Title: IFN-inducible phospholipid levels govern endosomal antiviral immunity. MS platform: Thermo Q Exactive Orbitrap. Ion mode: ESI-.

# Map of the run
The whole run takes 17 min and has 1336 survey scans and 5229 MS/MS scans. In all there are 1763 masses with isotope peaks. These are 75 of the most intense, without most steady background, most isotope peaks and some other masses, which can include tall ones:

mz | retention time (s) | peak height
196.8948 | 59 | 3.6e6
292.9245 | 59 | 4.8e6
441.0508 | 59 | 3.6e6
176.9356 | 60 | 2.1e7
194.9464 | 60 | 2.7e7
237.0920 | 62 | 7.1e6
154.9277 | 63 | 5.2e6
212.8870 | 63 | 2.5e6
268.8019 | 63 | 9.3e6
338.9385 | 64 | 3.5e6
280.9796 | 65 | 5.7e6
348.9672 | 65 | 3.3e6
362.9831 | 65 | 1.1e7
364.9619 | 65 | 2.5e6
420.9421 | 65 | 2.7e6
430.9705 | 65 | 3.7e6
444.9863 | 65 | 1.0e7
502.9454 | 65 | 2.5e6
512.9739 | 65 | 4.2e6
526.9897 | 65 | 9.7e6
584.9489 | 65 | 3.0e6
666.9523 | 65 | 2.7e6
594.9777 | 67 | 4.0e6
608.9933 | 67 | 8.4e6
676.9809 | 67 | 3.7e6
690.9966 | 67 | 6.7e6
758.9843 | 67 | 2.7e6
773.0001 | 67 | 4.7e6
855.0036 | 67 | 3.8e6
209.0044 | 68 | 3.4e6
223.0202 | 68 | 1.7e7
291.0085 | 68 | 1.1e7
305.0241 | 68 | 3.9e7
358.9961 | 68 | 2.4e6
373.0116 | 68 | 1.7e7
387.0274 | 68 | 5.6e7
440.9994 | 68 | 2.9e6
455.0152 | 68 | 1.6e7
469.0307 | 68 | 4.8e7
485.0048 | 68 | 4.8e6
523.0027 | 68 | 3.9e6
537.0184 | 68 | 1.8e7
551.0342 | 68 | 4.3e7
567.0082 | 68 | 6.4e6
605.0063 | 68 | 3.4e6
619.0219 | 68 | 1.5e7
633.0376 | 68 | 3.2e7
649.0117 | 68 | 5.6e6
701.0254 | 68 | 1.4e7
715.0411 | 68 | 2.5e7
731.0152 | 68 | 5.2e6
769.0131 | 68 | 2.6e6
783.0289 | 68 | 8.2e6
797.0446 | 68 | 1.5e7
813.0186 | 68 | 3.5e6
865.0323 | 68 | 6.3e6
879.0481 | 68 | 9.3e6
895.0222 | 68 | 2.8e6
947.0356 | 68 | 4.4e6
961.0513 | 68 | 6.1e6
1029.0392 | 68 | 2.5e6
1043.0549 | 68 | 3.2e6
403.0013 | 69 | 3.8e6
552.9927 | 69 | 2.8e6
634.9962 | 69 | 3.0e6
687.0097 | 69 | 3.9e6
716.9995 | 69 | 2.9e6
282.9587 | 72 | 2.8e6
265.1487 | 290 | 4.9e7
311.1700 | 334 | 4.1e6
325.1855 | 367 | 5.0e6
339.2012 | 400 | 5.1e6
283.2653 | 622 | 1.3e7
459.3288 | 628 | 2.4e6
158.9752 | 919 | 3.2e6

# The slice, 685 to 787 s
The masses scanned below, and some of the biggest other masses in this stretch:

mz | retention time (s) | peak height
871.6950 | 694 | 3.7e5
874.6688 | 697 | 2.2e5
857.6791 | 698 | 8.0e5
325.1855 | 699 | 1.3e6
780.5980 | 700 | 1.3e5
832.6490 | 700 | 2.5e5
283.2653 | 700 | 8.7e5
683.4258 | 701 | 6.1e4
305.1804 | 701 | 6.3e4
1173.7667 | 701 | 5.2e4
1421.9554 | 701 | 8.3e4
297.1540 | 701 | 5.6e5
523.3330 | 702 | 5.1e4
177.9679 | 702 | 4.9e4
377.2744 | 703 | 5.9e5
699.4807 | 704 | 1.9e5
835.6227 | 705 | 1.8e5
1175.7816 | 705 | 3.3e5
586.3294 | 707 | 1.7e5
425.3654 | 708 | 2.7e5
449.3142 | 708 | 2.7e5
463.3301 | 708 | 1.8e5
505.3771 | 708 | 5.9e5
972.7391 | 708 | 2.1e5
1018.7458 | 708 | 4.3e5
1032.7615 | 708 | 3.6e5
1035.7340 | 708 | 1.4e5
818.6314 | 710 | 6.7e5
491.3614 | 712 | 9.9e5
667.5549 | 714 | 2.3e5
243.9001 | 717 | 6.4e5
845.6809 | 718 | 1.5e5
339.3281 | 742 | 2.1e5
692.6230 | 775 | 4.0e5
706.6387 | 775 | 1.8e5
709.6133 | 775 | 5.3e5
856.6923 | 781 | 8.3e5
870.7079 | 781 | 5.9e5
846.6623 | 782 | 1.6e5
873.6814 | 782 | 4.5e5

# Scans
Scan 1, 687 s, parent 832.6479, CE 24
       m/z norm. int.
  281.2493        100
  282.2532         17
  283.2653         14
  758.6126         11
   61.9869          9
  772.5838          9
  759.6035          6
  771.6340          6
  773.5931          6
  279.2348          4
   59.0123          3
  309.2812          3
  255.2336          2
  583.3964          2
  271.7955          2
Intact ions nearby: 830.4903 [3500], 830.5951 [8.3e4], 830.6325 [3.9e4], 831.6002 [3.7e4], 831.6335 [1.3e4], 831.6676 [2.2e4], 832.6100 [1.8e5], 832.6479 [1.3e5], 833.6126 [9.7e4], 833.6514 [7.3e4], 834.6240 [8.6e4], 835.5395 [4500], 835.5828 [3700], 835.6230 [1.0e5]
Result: Likely formula C44H88NO7P ([M+CH3COO]-, ion C46H91NO9P-). Likely class: Glycerophospholipids.
Peak assignments:
772.5838 C43H83NO8P- (loss of C3H8O)
283.2653 C18H35O2-
281.2493 C18H33O2-

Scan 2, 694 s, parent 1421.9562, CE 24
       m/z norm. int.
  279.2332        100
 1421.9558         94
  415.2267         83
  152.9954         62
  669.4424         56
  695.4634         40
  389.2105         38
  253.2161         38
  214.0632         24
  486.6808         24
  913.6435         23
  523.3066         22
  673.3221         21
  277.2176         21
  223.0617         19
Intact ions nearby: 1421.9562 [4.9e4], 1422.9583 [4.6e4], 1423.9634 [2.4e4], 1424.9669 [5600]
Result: Tentative composition C79H139O17P2-. This scan alone may not settle the call.
Peak assignments:
1421.9558 C79H139O17P2- precursor
279.2332 C18H31O2-
277.2176 C18H29O2-
253.2161 C16H29O2-
223.0617 C11H11O5-
152.9954 C3H6O5P-

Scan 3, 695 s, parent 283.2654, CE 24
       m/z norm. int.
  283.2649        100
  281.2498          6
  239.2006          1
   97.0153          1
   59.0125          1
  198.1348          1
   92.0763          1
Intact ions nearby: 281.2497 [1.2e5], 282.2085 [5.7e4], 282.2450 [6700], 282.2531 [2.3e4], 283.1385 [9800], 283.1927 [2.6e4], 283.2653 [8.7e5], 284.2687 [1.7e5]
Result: Composition C18H35O2-; not identified further. May be an in-source fragment.

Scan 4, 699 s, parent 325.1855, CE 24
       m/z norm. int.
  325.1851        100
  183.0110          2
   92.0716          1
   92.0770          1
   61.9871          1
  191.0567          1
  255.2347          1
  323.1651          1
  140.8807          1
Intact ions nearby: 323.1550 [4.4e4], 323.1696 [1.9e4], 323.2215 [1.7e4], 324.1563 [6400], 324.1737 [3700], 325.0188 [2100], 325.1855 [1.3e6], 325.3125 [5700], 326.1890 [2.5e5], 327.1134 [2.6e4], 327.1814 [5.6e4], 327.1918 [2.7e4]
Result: Composition C18H29O3S-; not identified further. This scan alone may not settle the call.

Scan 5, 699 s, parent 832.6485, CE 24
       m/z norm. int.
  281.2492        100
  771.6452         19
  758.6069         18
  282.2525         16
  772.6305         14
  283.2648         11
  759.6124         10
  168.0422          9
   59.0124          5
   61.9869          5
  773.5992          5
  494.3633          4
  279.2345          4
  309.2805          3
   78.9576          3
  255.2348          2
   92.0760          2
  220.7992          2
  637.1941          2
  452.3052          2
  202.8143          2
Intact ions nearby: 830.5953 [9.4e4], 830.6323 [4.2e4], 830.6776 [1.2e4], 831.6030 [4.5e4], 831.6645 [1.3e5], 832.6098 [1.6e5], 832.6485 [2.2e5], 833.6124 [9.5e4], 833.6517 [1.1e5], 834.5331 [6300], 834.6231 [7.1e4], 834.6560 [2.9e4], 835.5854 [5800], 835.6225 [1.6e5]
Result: Likely formula C44H88NO7P ([M+CH3COO]-, ion C46H91NO9P-). Likely class: Glycerophospholipids.
Peak assignments:
758.6069 C43H85NO7P- (loss of C3H6O2)
494.3633 C25H53NO6P-
283.2648 C18H35O2-
281.2492 C18H33O2-
168.0422 C4H11NO4P-

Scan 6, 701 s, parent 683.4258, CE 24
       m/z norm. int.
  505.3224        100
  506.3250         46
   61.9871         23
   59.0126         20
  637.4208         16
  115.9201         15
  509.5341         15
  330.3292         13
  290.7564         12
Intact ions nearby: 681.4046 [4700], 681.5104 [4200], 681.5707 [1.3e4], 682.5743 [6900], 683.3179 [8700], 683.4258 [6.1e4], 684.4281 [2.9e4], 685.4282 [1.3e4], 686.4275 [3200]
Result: Tentative formulas, best first: C34H59N4O10- 0.11. Neutral losses: CH2O2 to 637.4208.

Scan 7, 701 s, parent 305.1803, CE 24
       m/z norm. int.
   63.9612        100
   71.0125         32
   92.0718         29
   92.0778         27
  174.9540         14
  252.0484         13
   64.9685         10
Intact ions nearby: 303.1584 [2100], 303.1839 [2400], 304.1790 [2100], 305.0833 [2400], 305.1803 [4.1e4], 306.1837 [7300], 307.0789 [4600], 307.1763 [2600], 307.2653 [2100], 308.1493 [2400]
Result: Tentative formulas, best first: C15H29O4S- 0.23.

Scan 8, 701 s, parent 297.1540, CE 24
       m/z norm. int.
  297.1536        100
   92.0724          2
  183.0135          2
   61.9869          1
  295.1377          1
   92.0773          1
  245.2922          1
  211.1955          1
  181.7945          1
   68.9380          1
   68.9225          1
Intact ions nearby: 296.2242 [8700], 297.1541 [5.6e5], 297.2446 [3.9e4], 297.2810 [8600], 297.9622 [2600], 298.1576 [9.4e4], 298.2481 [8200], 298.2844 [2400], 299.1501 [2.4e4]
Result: Composition C16H25O3S-; not identified further. This scan alone may not settle the call.

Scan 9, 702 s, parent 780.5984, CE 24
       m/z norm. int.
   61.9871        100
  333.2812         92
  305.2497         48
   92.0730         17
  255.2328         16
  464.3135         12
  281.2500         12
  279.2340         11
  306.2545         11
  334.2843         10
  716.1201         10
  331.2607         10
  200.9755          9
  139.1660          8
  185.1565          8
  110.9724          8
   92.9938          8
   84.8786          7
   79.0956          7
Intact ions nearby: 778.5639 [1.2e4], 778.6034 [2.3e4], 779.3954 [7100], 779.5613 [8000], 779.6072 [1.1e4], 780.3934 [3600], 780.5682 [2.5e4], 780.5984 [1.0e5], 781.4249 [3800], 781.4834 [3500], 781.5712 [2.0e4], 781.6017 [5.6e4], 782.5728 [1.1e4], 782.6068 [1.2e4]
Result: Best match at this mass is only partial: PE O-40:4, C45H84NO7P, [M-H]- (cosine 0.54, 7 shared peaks).

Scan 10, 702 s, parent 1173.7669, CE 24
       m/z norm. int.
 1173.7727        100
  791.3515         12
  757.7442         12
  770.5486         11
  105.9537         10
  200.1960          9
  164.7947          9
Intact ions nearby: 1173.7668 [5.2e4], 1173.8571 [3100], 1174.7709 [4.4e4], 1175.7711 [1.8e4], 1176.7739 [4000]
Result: Tentative composition C61H109N2O19-. This ion alone may not settle the call.
Peak assignments:
1173.7727 C61H109N2O19- precursor
791.3515 C35H55N2O18-
770.5486 C42H76NO11-

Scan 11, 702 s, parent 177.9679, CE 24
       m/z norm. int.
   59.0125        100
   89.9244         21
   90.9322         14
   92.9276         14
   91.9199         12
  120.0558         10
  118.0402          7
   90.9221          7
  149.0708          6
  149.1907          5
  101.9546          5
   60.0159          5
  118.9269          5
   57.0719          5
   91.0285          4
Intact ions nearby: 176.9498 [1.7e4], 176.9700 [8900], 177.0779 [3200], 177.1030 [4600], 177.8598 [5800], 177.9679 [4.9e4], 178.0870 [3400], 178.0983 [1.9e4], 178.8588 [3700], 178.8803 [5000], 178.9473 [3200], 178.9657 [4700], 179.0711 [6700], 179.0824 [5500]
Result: Reads as inorganic or metal-containing ion.

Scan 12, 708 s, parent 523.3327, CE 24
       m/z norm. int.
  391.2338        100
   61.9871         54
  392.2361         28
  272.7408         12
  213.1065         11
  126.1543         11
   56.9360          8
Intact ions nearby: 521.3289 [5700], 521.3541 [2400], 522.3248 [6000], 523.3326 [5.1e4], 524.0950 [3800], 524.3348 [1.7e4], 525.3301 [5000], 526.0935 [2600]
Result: Tentative formulas, best first: C27H47N4O4S- 0.14.

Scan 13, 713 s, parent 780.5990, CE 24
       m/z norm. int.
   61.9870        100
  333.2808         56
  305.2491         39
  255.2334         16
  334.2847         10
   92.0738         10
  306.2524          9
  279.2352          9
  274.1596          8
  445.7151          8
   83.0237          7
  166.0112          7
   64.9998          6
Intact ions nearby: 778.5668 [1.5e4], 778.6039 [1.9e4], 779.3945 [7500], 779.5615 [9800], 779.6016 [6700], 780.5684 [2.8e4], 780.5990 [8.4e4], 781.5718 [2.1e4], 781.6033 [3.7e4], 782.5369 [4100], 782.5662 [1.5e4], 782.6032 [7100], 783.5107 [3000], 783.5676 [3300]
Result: Tentative composition C45H83NO7P-. This ion alone may not settle the call.
Peak assignments:
333.2808 C22H37O2-
305.2491 C20H33O2-
279.2352 C18H31O2-
255.2334 C16H31O2-

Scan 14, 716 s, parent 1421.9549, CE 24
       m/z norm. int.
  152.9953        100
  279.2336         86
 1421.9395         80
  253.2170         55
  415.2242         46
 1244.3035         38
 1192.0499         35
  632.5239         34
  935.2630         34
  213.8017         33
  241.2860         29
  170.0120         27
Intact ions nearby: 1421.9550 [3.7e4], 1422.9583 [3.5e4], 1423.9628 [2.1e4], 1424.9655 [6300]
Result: Tentative composition C79H139O17P2-.
Peak assignments:
1421.9395 C79H139O17P2- precursor
1192.0499 C77H139O8-
279.2336 C18H31O2-
253.2170 C16H29O2-
152.9953 C3H6O5P-

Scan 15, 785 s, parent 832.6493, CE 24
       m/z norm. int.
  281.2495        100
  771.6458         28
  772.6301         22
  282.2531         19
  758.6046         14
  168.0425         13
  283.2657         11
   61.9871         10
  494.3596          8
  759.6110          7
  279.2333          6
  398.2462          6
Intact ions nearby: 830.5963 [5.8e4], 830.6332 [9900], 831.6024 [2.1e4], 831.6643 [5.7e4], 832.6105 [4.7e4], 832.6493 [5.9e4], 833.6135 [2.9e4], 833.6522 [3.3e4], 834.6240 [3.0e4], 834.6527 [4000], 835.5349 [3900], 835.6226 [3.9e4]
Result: Composition C46H91NO9P-; not identified further.
Peak assignments:
758.6046 C43H85NO7P- (loss of C3H6O2)
494.3596 C25H53NO6P-
283.2657 C18H35O2-
281.2495 C18H33O2-
279.2333 C18H31O2-
168.0425 C4H11NO4P-

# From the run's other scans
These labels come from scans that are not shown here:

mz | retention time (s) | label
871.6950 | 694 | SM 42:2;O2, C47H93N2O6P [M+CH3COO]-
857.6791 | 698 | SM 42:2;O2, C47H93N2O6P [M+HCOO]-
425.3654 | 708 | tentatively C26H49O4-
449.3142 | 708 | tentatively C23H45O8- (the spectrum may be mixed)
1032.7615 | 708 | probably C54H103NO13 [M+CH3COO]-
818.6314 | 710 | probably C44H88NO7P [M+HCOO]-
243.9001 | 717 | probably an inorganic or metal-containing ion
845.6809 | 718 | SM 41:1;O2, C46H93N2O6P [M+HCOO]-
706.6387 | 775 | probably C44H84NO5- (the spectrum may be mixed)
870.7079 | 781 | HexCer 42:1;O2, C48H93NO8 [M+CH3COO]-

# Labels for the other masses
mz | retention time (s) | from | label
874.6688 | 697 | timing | probably [M+NO3]- of the molecule that gives 857.6791 (SM 42:2;O2)
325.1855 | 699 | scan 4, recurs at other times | probably C18H29O3S- (perhaps background, or a peak's tail)
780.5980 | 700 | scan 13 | tentatively C45H83NO7P-
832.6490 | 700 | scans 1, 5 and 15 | probably C44H88NO7P [M+CH3COO]-
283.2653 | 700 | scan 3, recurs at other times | probably C18H35O2- (perhaps background, or a peak's tail)
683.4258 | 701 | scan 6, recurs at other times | no label (perhaps background, or a peak's tail)
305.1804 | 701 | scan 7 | no label
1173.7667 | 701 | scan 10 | tentatively C61H109N2O19-
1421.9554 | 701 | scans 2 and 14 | tentatively C79H139O17P2-
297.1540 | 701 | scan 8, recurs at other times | probably C16H25O3S- (perhaps background, or a peak's tail)
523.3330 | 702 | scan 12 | no label
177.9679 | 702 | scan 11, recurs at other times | probably an inorganic or metal-containing ion (perhaps background, or a peak's tail)
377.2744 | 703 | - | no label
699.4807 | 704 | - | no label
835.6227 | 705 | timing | probably [M+NO3]- of the molecule that gives 832.6490 (C44H88NO7P)
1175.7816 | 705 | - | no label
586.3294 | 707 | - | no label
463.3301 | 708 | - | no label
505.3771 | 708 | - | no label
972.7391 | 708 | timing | probably [M-H]- of the molecule that gives 1032.7615 (C54H103NO13)
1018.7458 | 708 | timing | probably [M+HCOO]- of the molecule that gives 1032.7615 (C54H103NO13)
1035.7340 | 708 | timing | probably [M+NO3]- of the molecule that gives 1032.7615 (C54H103NO13)
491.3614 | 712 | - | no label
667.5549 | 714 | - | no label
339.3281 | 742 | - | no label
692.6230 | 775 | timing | probably [M+HCOO]- of the molecule that gives 706.6387 (C42H81NO3)
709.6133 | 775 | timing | probably [M+NO3]- of the molecule that gives 706.6387 (C42H81NO3)
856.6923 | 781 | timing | probably [M+HCOO]- of the molecule that gives 870.7079 (HexCer 42:1;O2)
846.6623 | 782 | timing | probably [M+Cl]- of the molecule that gives 870.7079 (HexCer 42:1;O2)
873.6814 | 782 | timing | probably [M+NO3]- of the molecule that gives 870.7079 (HexCer 42:1;O2)

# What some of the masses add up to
- At 698 s, 2 masses probably come from one molecule, SM 42:2;O2 (C47H93N2O6P): 857.6791 [M+HCOO]- and 874.6688 [M+NO3]-.
- At 700 s, 2 masses probably come from one molecule, C44H88NO7P: 832.6490 [M+CH3COO]- and 835.6227 [M+NO3]-.
- At 708 s, 4 masses probably come from one molecule, C54H103NO13: 1032.7615 [M+CH3COO]-, 972.7391 [M-H]-, 1018.7458 [M+HCOO]- and 1035.7340 [M+NO3]-.
- At 775 s, 3 masses probably come from one molecule, C42H81NO3: 706.6387 [M+CH3COO]-, 692.6230 [M+HCOO]- and 709.6133 [M+NO3]-.
- At 781 s, 4 masses probably come from one molecule, HexCer 42:1;O2 (C48H93NO8): 870.7079 [M+CH3COO]-, 856.6923 [M+HCOO]-, 846.6623 [M+Cl]- and 873.6814 [M+NO3]-.